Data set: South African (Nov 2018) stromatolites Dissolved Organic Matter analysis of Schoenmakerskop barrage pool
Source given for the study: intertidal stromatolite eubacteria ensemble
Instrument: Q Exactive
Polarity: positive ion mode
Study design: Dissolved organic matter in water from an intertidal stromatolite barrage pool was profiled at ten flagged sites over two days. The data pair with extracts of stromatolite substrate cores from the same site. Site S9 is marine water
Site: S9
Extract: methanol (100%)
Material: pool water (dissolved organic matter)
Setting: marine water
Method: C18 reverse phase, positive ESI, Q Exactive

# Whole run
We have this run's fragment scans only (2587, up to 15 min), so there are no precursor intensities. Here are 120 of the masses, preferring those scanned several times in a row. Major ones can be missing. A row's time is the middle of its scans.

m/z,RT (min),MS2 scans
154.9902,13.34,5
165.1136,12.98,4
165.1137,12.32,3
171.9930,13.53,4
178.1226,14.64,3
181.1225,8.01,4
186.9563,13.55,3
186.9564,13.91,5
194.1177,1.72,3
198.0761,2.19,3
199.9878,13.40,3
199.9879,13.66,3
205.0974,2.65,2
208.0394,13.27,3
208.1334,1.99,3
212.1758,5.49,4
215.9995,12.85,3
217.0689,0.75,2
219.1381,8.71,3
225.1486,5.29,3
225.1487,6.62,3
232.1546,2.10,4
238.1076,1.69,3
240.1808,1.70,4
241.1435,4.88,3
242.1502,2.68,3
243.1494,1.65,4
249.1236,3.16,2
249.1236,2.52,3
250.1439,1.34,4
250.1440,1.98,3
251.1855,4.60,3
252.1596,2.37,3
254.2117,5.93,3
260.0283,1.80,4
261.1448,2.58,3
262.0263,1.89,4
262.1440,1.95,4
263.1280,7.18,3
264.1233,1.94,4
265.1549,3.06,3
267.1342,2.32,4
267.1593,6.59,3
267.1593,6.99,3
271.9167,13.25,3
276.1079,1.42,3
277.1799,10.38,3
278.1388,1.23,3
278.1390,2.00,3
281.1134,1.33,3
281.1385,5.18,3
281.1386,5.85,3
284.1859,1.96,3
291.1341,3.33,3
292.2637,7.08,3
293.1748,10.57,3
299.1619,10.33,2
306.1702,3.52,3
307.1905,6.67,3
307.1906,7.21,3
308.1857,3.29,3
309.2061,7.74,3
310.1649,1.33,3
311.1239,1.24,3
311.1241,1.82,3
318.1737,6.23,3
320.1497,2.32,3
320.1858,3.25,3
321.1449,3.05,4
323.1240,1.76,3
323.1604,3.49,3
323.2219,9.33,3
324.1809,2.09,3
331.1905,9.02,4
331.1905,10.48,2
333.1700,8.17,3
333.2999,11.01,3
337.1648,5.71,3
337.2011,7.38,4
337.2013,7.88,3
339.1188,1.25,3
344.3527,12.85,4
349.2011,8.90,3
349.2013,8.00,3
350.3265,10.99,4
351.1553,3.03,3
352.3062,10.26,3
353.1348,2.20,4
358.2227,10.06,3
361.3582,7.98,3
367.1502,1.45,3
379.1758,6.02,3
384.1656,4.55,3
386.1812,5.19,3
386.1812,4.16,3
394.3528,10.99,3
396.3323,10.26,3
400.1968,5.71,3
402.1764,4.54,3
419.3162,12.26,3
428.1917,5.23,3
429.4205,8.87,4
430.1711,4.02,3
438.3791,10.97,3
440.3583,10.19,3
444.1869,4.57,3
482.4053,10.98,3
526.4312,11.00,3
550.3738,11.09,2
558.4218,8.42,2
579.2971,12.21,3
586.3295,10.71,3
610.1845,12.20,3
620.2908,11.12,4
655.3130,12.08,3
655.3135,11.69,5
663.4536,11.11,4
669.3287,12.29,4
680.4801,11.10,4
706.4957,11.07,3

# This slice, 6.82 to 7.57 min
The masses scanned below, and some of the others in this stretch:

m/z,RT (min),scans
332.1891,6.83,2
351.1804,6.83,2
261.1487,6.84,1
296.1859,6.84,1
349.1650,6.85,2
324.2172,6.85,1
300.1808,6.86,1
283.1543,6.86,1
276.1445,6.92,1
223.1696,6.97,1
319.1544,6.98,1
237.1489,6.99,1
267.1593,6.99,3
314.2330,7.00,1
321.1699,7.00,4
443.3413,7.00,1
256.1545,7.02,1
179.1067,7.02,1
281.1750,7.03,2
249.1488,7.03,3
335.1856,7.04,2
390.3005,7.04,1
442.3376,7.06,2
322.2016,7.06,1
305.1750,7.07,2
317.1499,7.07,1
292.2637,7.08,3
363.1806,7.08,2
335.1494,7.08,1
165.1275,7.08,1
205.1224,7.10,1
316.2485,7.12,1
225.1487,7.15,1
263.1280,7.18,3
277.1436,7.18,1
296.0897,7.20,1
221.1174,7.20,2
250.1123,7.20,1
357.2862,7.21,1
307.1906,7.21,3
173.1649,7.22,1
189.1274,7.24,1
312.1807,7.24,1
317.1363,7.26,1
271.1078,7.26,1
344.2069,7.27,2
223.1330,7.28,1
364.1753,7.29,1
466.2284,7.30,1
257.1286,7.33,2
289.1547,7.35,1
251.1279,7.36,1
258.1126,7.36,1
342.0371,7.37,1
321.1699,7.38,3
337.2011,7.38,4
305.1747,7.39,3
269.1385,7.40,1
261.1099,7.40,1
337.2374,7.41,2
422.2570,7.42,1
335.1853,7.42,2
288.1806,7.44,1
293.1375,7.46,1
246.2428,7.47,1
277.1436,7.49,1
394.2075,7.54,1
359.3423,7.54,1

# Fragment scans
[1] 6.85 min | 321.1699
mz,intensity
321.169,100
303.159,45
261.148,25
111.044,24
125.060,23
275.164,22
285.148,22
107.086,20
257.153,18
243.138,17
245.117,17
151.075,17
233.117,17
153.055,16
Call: The ion is C18H25O5+.
Assigned peaks: 321.169: C18H25O5+ precursor; 303.159: C18H23O4+ (H2O lost); 285.148: C18H21O3+ (2 H2O lost); 275.164: C17H23O3+ (CH2O2 lost); 261.148: C16H21O3+ (C2H4O2 lost); 257.153: C17H21O2+ (CH2O2 + H2O lost); 245.117: C15H17O3+ (C3H8O2 lost); 243.138: C16H19O2+ (C2H6O3 lost); 233.117: C14H17O3+ (C4H8O2 lost); 153.055: C8H9O3+; 151.075: C9H11O2+; 125.060: C7H9O2+; 111.044: C6H7O2+; 107.086: C8H11+

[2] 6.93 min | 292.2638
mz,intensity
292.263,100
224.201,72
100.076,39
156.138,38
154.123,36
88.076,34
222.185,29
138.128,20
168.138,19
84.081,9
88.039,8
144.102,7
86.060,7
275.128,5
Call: The ion is C19H34NO+.
Assigned peaks: 292.263: C19H34NO+ precursor; 224.201: C14H26NO+ (C5H8 lost); 222.185: C14H24NO+ (C5H10 lost); 168.138: C10H18NO+; 156.138: C9H18NO+; 154.123: C9H16NO+; 138.128: C9H16N+; 100.076: C5H10NO+; 88.076: C4H10NO+; 86.060: C4H8NO+; 84.081: C5H10N+

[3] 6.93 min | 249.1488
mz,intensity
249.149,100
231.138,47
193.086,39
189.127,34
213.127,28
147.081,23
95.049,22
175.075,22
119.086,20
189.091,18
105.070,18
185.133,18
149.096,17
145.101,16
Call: The ion is C15H21O3+.
Assigned peaks: 249.149: C15H21O3+ precursor; 231.138: C15H19O2+ (H2O lost); 213.127: C15H17O+ (2 H2O lost); 193.086: C11H13O3+ (C4H8 lost); 189.127: C13H17O+ (C2H4O2 lost); 189.091: C12H13O2+ (C3H8O lost); 185.133: C14H17+ (CH2O2 + H2O lost); 175.075: C11H11O2+ (C4H10O lost); 149.096: C10H13O+; 147.081: C10H11O+; 145.101: C11H13+; 119.086: C9H11+; 105.070: C8H9+; 95.049: C6H7O+

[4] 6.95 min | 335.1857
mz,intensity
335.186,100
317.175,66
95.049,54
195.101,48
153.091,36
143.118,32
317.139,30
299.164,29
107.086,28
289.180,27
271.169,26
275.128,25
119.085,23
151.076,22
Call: The ion is C19H27O5+.
Assigned peaks: 335.186: C19H27O5+ precursor; 317.175: C19H25O4+ (H2O lost); 299.164: C19H23O3+ (2 H2O lost); 289.180: C18H25O3+ (CH2O2 lost); 275.128: C16H19O4+ (C3H8O lost); 271.169: C18H23O2+ (CH2O2 + H2O lost); 195.101: C11H15O3+; 153.091: C9H13O2+; 151.076: C9H11O2+; 119.085: C9H11+; 107.086: C8H11+; 95.049: C6H7O+

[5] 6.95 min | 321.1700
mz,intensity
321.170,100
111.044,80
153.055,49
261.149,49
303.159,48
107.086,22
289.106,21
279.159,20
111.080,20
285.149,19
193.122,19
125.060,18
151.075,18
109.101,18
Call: The ion is C18H25O5+.
Assigned peaks: 321.170: C18H25O5+ precursor; 303.159: C18H23O4+ (H2O lost); 285.149: C18H21O3+ (2 H2O lost); 279.159: C16H23O4+ (C2H2O lost); 261.149: C16H21O3+ (C2H4O2 lost); 193.122: C12H17O2+; 153.055: C8H9O3+; 151.075: C9H11O2+; 125.060: C7H9O2+; 111.080: C7H11O+; 111.044: C6H7O2+; 109.101: C8H13+; 107.086: C8H11+

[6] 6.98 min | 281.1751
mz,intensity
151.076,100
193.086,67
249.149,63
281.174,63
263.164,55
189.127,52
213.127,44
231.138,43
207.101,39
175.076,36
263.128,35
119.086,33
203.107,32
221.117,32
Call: Ion C16H25O4+, likely [M+H]+ of C16H24O4; structure open.
Assigned peaks: 281.174: C16H25O4+ precursor; 263.164: C16H23O3+ (H2O lost); 249.149: C15H21O3+ (CH4O lost); 231.138: C15H19O2+; 221.117: C13H17O3+ (C3H8O lost); 213.127: C15H17O+; 207.101: C12H15O3+ (C4H10O lost); 203.107: C13H15O2+; 193.086: C11H13O3+ (C5H12O lost); 189.127: C13H17O+ (C3H8O3 lost); 151.076: C9H11O2+; 119.086: C9H11+

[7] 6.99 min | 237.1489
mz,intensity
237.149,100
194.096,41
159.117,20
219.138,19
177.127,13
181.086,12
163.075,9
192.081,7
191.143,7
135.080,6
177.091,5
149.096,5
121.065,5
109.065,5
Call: The ion is C14H21O3+.
Assigned peaks: 237.149: C14H21O3+ precursor; 219.138: C14H19O2+ (H2O lost); 191.143: C13H19O+ (CH2O2 lost); 181.086: C10H13O3+ (C4H8 lost); 177.127: C12H17O+ (C2H4O2 lost); 177.091: C11H13O2+ (C3H8O lost); 163.075: C10H11O2+ (C4H10O lost); 159.117: C12H15+ (C2H6O3 lost); 149.096: C10H13O+ (C4H8O2 lost); 135.080: C9H11O+; 121.065: C8H9O+; 109.065: C7H9O+
Ranked candidates for C14H20O3 [M+H]+: CC(=O)C=C(C)C12OOC(C=C1C)CC2(C)C (7%); CC(=O)C=C(C)C12OC1(C)C1OC1CC2(C)C (4%); none of these (89%)

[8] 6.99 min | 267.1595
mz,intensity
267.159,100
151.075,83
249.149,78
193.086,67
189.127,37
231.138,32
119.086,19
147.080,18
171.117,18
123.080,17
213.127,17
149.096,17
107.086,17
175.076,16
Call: Ion C15H23O4+, likely [M+H]+ of C15H22O4; structure open.
Assigned peaks: 267.159: C15H23O4+ precursor; 249.149: C15H21O3+ (H2O lost); 231.138: C15H19O2+ (2 H2O lost); 213.127: C15H17O+ (3 H2O lost); 193.086: C11H13O3+ (C4H10O lost); 189.127: C13H17O+ (C2H6O3 lost); 171.117: C13H15+; 151.075: C9H11O2+; 149.096: C10H13O+; 147.080: C10H11O+; 123.080: C8H11O+; 119.086: C9H11+; 107.086: C8H11+

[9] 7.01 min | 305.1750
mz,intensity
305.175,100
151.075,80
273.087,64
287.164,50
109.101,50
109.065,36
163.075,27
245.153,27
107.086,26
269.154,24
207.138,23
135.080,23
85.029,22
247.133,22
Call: The ion is C18H25O4+.
Assigned peaks: 305.175: C18H25O4+ precursor; 287.164: C18H23O3+ (H2O lost); 269.154: C18H21O2+ (2 H2O lost); 247.133: C15H19O3+ (C3H6O lost); 245.153: C16H21O2+ (C2H4O2 lost); 207.138: C13H19O2+ (C5H6O2 lost); 163.075: C10H11O2+; 151.075: C9H11O2+; 135.080: C9H11O+; 109.101: C8H13+; 109.065: C7H9O+; 107.086: C8H11+; 85.029: C4H5O2+

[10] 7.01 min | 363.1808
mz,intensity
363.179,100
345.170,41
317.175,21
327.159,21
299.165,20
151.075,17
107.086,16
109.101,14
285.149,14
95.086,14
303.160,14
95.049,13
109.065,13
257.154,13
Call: The ion is C20H27O6+.
Assigned peaks: 363.179: C20H27O6+ precursor; 345.170: C20H25O5+ (H2O lost); 327.159: C20H23O4+ (2 H2O lost); 317.175: C19H25O4+ (CH2O2 lost); 303.160: C18H23O4+ (C2H4O2 lost); 299.165: C19H23O3+ (CH2O2 + H2O lost); 285.149: C18H21O3+ (C2H6O3 lost); 257.154: C17H21O2+; 151.075: C9H11O2+; 109.101: C8H13+; 109.065: C7H9O+; 107.086: C8H11+; 95.086: C7H11+; 95.049: C6H7O+

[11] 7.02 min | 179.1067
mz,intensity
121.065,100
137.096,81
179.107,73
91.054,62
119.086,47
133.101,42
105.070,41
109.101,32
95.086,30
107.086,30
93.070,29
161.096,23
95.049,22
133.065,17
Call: The ion is C11H15O2+.
Assigned peaks: 179.107: C11H15O2+ precursor; 161.096: C11H13O+ (H2O lost); 137.096: C9H13O+ (C2H2O lost); 133.101: C10H13+ (CH2O2 lost); 133.065: C9H9O+ (C2H6O lost); 121.065: C8H9O+ (C3H6O lost); 119.086: C9H11+ (C2H4O2 lost); 109.101: C8H13+ (C3H2O2 lost); 107.086: C8H11+ (C3H4O2 lost); 105.070: C8H9+ (C3H6O2 lost); 95.086: C7H11+ (C4H4O2 lost); 95.049: C6H7O+ (C5H8O lost); 93.070: C7H9+ (C4H6O2 lost); 91.054: C7H7+ (C4H8O2 lost)

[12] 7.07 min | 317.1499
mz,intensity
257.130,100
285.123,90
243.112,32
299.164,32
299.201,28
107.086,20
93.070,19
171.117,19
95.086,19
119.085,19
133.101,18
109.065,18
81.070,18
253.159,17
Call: Ion C17H21N2O4+, likely [M+H]+ of C17H20N2O4; structure open. A better scan would help confirm this.
Assigned peaks: 285.123: C16H17N2O3+ (CH4O lost); 243.112: C14H15N2O2+ (C3H6O2 lost); 171.117: C13H15+; 133.101: C10H13+; 119.085: C9H11+; 109.065: C7H9O+; 107.086: C8H11+; 95.086: C7H11+; 93.070: C7H9+; 81.070: C6H9+

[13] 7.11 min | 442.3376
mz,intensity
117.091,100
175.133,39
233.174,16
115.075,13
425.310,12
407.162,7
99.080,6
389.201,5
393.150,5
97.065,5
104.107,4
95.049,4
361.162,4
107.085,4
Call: Likely PPG (7), CC(O)COC(C)COC(C)COC(C)COC(C)COC(C)COC(C)CO (C21H44O8, [M+NH4]+). Likely class: Organooxygen compounds.
Assigned peaks: 425.310: C21H45O8+ (NH3 lost); 233.174: C12H25O4+; 175.133: C9H19O3+; 117.091: C6H13O2+; 115.075: C6H11O2+; 99.080: C6H11O+; 97.065: C6H9O+; 95.049: C6H7O+
Ranked candidates for C21H44O8 [M+NH4]+: PPG (7), CC(O)COC(C)COC(C)COC(C)COC(C)COC(C)COC(C)CO (72%); CC(O)COCC(C)OCC(C)OCC(C)OCC(C)OCC(C)OCC(C)O (4%); none of these (24%)

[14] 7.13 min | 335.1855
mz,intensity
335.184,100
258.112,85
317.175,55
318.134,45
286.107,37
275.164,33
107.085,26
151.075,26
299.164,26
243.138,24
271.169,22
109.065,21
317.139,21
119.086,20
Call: The ion is C19H27O5+.
Assigned peaks: 335.184: C19H27O5+ precursor; 317.175: C19H25O4+ (H2O lost); 299.164: C19H23O3+ (2 H2O lost); 275.164: C17H23O3+ (C2H4O2 lost); 271.169: C18H23O2+ (CH2O2 + H2O lost); 243.138: C16H19O2+ (C3H8O3 lost); 151.075: C9H11O2+; 119.086: C9H11+; 109.065: C7H9O+; 107.085: C8H11+

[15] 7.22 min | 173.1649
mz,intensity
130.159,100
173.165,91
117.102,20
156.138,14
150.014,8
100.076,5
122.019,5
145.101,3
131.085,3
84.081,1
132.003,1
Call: Ion C9H21N2O+, likely [M+H]+ of C9H20N2O; structure open. Likely class: Organic carbonic acids and derivatives.
Assigned peaks: 173.165: C9H21N2O+ precursor; 156.138: C9H18NO+ (NH3 lost); 130.159: C8H20N+ (HNCO lost); 117.102: C5H13N2O+ (C4H8 lost); 100.076: C5H10NO+ (C4H11N lost)
Ranked candidates for C9H20N2O [M+H]+: 1,1-dibutylurea, CCCCN(CCCC)C(N)=O (46%); none of these (54%)

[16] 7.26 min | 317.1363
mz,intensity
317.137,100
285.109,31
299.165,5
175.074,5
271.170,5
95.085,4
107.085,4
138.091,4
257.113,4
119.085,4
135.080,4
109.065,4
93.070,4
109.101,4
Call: Ion C16H22NaO5+, likely [M+Na]+ of C16H22O5; structure open.
Assigned peaks: 317.137: C16H22NaO5+ precursor; 285.109: C15H18NaO4+ (CH4O lost); 175.074: C9H12NaO2+; 135.080: C9H11O+; 119.085: C9H11+; 109.101: C8H13+; 109.065: C7H9O+; 107.085: C8H11+; 95.085: C7H11+; 93.070: C7H9+

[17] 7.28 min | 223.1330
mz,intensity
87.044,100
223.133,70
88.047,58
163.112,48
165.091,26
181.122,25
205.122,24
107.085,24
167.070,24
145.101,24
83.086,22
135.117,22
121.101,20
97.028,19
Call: Ion C13H19O3+, likely [M+H]+ of C13H18O3; structure open.
Assigned peaks: 223.133: C13H19O3+ precursor; 205.122: C13H17O2+ (H2O lost); 181.122: C11H17O2+ (C2H2O lost); 167.070: C9H11O3+ (C4H8 lost); 165.091: C10H13O2+ (C3H6O lost); 163.112: C11H15O+ (C2H4O2 lost); 145.101: C11H13+ (C2H6O3 lost); 135.117: C10H15+ (C3H4O3 lost); 121.101: C9H13+; 107.085: C8H11+; 97.028: C5H5O2+; 87.044: C4H7O2+; 83.086: C6H11+

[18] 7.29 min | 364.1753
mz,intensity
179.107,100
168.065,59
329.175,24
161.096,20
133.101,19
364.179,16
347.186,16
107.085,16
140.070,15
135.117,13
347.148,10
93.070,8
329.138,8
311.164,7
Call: The ion is C19H26NO6+.
Assigned peaks: 364.179: C19H26NO6+ precursor; 347.148: C19H23O6+ (NH3 lost); 329.138: C19H21O5+ (H2O + NH3 lost); 179.107: C11H15O2+; 168.065: C8H10NO3+; 161.096: C11H13O+; 135.117: C10H15+; 133.101: C10H13+; 107.085: C8H11+; 93.070: C7H9+

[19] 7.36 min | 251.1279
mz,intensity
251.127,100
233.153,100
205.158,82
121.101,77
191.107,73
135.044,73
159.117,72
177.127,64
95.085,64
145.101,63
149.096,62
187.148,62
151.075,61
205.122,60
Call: Ion C14H19O4+, likely [M+H]+ of C14H18O4; structure open.
Assigned peaks: 251.127: C14H19O4+ precursor; 205.122: C13H17O2+ (CH2O2 lost); 191.107: C12H15O2+ (C2H4O2 lost); 177.127: C12H17O+ (C2H2O3 lost); 159.117: C12H15+ (C2H4O4 lost); 151.075: C9H11O2+; 149.096: C10H13O+; 145.101: C11H13+; 135.044: C8H7O2+; 121.101: C9H13+; 95.085: C7H11+

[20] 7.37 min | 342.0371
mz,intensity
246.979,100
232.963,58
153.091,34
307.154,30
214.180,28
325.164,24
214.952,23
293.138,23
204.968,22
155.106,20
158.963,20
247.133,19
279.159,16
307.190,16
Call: No formula scored well. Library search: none.

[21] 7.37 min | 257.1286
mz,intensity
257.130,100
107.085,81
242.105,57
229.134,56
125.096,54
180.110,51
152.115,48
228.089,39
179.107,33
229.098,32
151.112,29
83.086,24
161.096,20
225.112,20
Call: Tentative composition C15H17N2O2+.
Assigned peaks: 257.130: C15H17N2O2+ precursor; 242.105: C14H14N2O2+•; 229.134: C14H17N2O+ (CO lost); 228.089: C13H12N2O2+•; 179.107: C11H15O2+ (C4H2N2 lost); 161.096: C11H13O+ (C4H4N2O lost); 125.096: C8H13O+; 107.085: C8H11+; 83.086: C6H11+

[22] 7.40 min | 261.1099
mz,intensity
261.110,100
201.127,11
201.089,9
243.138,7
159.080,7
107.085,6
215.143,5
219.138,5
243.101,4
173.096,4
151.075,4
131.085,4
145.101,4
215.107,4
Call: Tentative composition C13H18NaO4+.
Assigned peaks: 261.110: C13H18NaO4+ precursor; 201.089: C11H14NaO2+ (C2H4O2 lost); 173.096: C12H13O+; 159.080: C11H11O+; 151.075: C9H11O2+; 145.101: C11H13+; 131.085: C10H11+; 107.085: C8H11+

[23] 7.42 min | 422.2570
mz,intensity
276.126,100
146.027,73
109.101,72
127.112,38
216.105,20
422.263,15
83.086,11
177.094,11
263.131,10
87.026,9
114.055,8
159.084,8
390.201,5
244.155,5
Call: Ion C20H40NO6S+, likely [M+H]+ of C20H39NO6S; structure open. Likely class: Carboxylic acids and derivatives.
Assigned peaks: 276.126: C12H22NO4S+; 263.131: C12H23O4S+; 244.155: C12H22NO4+; 216.105: C10H18NO2S+; 177.094: C8H17O2S+; 159.084: C8H15OS+; 146.027: C5H8NO2S+; 127.112: C8H15O+; 114.055: C5H8NO2+; 109.101: C8H13+; 87.026: C4H7S+; 83.086: C6H11+

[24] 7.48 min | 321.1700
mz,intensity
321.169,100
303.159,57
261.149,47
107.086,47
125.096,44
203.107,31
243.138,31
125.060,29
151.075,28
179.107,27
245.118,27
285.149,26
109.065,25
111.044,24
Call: The ion is C18H25O5+.
Assigned peaks: 321.169: C18H25O5+ precursor; 303.159: C18H23O4+ (H2O lost); 285.149: C18H21O3+ (2 H2O lost); 261.149: C16H21O3+ (C2H4O2 lost); 245.118: C15H17O3+ (C3H8O2 lost); 243.138: C16H19O2+ (C2H6O3 lost); 203.107: C13H15O2+; 179.107: C11H15O2+; 151.075: C9H11O2+; 125.096: C8H13O+; 125.060: C7H9O2+; 111.044: C6H7O2+; 109.065: C7H9O+; 107.086: C8H11+

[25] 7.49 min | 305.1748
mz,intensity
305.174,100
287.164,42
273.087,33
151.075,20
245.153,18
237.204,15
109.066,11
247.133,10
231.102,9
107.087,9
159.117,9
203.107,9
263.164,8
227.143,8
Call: The ion is C18H25O4+.
Assigned peaks: 305.174: C18H25O4+ precursor; 287.164: C18H23O3+ (H2O lost); 263.164: C16H23O3+ (C2H2O lost); 247.133: C15H19O3+ (C3H6O lost); 245.153: C16H21O2+ (C2H4O2 lost); 231.102: C14H15O3+ (C4H10O lost); 227.143: C16H19O+ (C2H6O3 lost); 203.107: C13H15O2+; 159.117: C12H15+; 151.075: C9H11O2+

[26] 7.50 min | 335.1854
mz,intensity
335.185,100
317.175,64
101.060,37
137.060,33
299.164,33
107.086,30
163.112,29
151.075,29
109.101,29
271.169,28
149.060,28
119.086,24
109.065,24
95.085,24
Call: The ion is C19H27O5+.
Assigned peaks: 335.185: C19H27O5+ precursor; 317.175: C19H25O4+ (H2O lost); 299.164: C19H23O3+ (2 H2O lost); 271.169: C18H23O2+ (CH2O2 + H2O lost); 163.112: C11H15O+; 151.075: C9H11O2+; 149.060: C9H9O2+; 137.060: C8H9O2+; 119.086: C9H11+; 109.101: C8H13+; 109.065: C7H9O+; 107.086: C8H11+; 101.060: C5H9O2+; 95.085: C7H11+

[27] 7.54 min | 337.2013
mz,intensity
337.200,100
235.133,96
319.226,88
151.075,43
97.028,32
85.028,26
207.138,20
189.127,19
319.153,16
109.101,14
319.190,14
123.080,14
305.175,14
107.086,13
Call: The ion is C19H29O5+.
Assigned peaks: 337.200: C19H29O5+ precursor; 319.190: C19H27O4+ (H2O lost); 305.175: C18H25O4+ (CH4O lost); 235.133: C14H19O3+; 207.138: C13H19O2+; 189.127: C13H17O+; 151.075: C9H11O2+; 123.080: C8H11O+; 109.101: C8H13+; 107.086: C8H11+; 97.028: C5H5O2+; 85.028: C4H5O2+

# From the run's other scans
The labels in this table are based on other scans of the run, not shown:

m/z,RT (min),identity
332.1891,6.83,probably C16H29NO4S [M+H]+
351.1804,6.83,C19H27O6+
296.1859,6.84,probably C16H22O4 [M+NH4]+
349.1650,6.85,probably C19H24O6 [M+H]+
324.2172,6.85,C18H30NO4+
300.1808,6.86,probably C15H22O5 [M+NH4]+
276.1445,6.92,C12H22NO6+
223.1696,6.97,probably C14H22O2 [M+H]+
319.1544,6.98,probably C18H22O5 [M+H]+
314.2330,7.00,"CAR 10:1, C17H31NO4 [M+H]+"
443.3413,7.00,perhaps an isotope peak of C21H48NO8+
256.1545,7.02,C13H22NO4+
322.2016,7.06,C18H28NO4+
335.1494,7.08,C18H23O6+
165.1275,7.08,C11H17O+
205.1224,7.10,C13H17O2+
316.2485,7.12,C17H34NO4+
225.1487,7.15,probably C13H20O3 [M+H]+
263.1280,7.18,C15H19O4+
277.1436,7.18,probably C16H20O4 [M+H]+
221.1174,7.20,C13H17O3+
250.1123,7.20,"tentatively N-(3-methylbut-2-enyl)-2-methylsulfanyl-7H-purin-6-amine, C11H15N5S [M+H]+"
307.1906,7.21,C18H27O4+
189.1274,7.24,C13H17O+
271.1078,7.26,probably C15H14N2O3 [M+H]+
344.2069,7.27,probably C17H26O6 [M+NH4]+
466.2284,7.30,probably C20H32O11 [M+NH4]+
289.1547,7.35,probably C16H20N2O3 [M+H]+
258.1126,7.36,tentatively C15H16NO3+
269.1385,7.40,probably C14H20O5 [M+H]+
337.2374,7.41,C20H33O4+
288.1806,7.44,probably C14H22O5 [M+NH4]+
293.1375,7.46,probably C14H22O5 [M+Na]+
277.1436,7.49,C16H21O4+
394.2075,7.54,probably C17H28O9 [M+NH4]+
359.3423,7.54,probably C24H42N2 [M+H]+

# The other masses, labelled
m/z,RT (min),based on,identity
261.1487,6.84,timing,probably [M+H-H2O]+ of the molecule that gives 296.1859 (C16H22O4)
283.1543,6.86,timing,probably [M+H]+ of the molecule that gives 300.1808 (C15H22O5)
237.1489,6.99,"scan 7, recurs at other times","C14H21O3+ (perhaps background, or a peak's tail)"
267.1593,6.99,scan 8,probably C15H22O4 [M+H]+
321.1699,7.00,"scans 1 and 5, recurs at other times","C18H25O5+ (perhaps background, or a peak's tail)"
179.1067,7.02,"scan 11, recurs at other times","C11H15O2+ (perhaps background, or a peak's tail)"
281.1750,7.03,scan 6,probably C16H24O4 [M+H]+
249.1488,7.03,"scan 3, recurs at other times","C15H21O3+ (perhaps background, or a peak's tail)"
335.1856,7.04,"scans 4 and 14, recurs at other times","C19H27O5+ (perhaps background, or a peak's tail)"
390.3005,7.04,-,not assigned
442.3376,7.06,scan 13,"likely PPG (7), C21H44O8 [M+NH4]+, usually a lab contaminant"
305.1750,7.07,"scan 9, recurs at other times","C18H25O4+ (perhaps background, or a peak's tail)"
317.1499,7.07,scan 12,probably C17H20N2O4 [M+H]+
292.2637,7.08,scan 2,C19H34NO+
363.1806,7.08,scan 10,C20H27O6+
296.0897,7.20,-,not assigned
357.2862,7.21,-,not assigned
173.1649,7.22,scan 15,probably C9H20N2O [M+H]+
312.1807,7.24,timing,probably [M+NH4]+ of the molecule that gives 317.1363 (C16H22O5)
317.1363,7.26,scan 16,probably C16H22O5 [M+Na]+
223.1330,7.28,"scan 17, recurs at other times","probably C13H18O3 [M+H]+ (perhaps background, or a peak's tail)"
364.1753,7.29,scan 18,C19H26NO6+
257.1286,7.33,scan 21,tentatively C15H17N2O2+
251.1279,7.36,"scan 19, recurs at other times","probably C14H18O4 [M+H]+ (perhaps background, or a peak's tail)"
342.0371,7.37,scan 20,not assigned
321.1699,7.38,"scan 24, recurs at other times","C18H25O5+ (perhaps background, or a peak's tail)"
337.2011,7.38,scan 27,C19H29O5+
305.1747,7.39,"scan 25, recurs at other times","C18H25O4+ (perhaps background, or a peak's tail)"
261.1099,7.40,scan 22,tentatively C13H18NaO4+
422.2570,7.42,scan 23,probably C20H39NO6S [M+H]+
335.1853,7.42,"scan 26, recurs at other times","C19H27O5+ (perhaps background, or a peak's tail)"
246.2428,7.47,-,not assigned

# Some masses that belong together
- At 6.84 min, 2 masses probably come from one molecule, C16H22O4: 296.1859 [M+NH4]+ and 261.1487 [M+H-H2O]+.
- At 6.86 min, 2 masses probably come from one molecule, C15H22O5: 300.1808 [M+NH4]+ and 283.1543 [M+H]+.
- At 7.26 min, 2 masses probably come from one molecule, C16H22O5: 317.1363 [M+Na]+ and 312.1807 [M+NH4]+.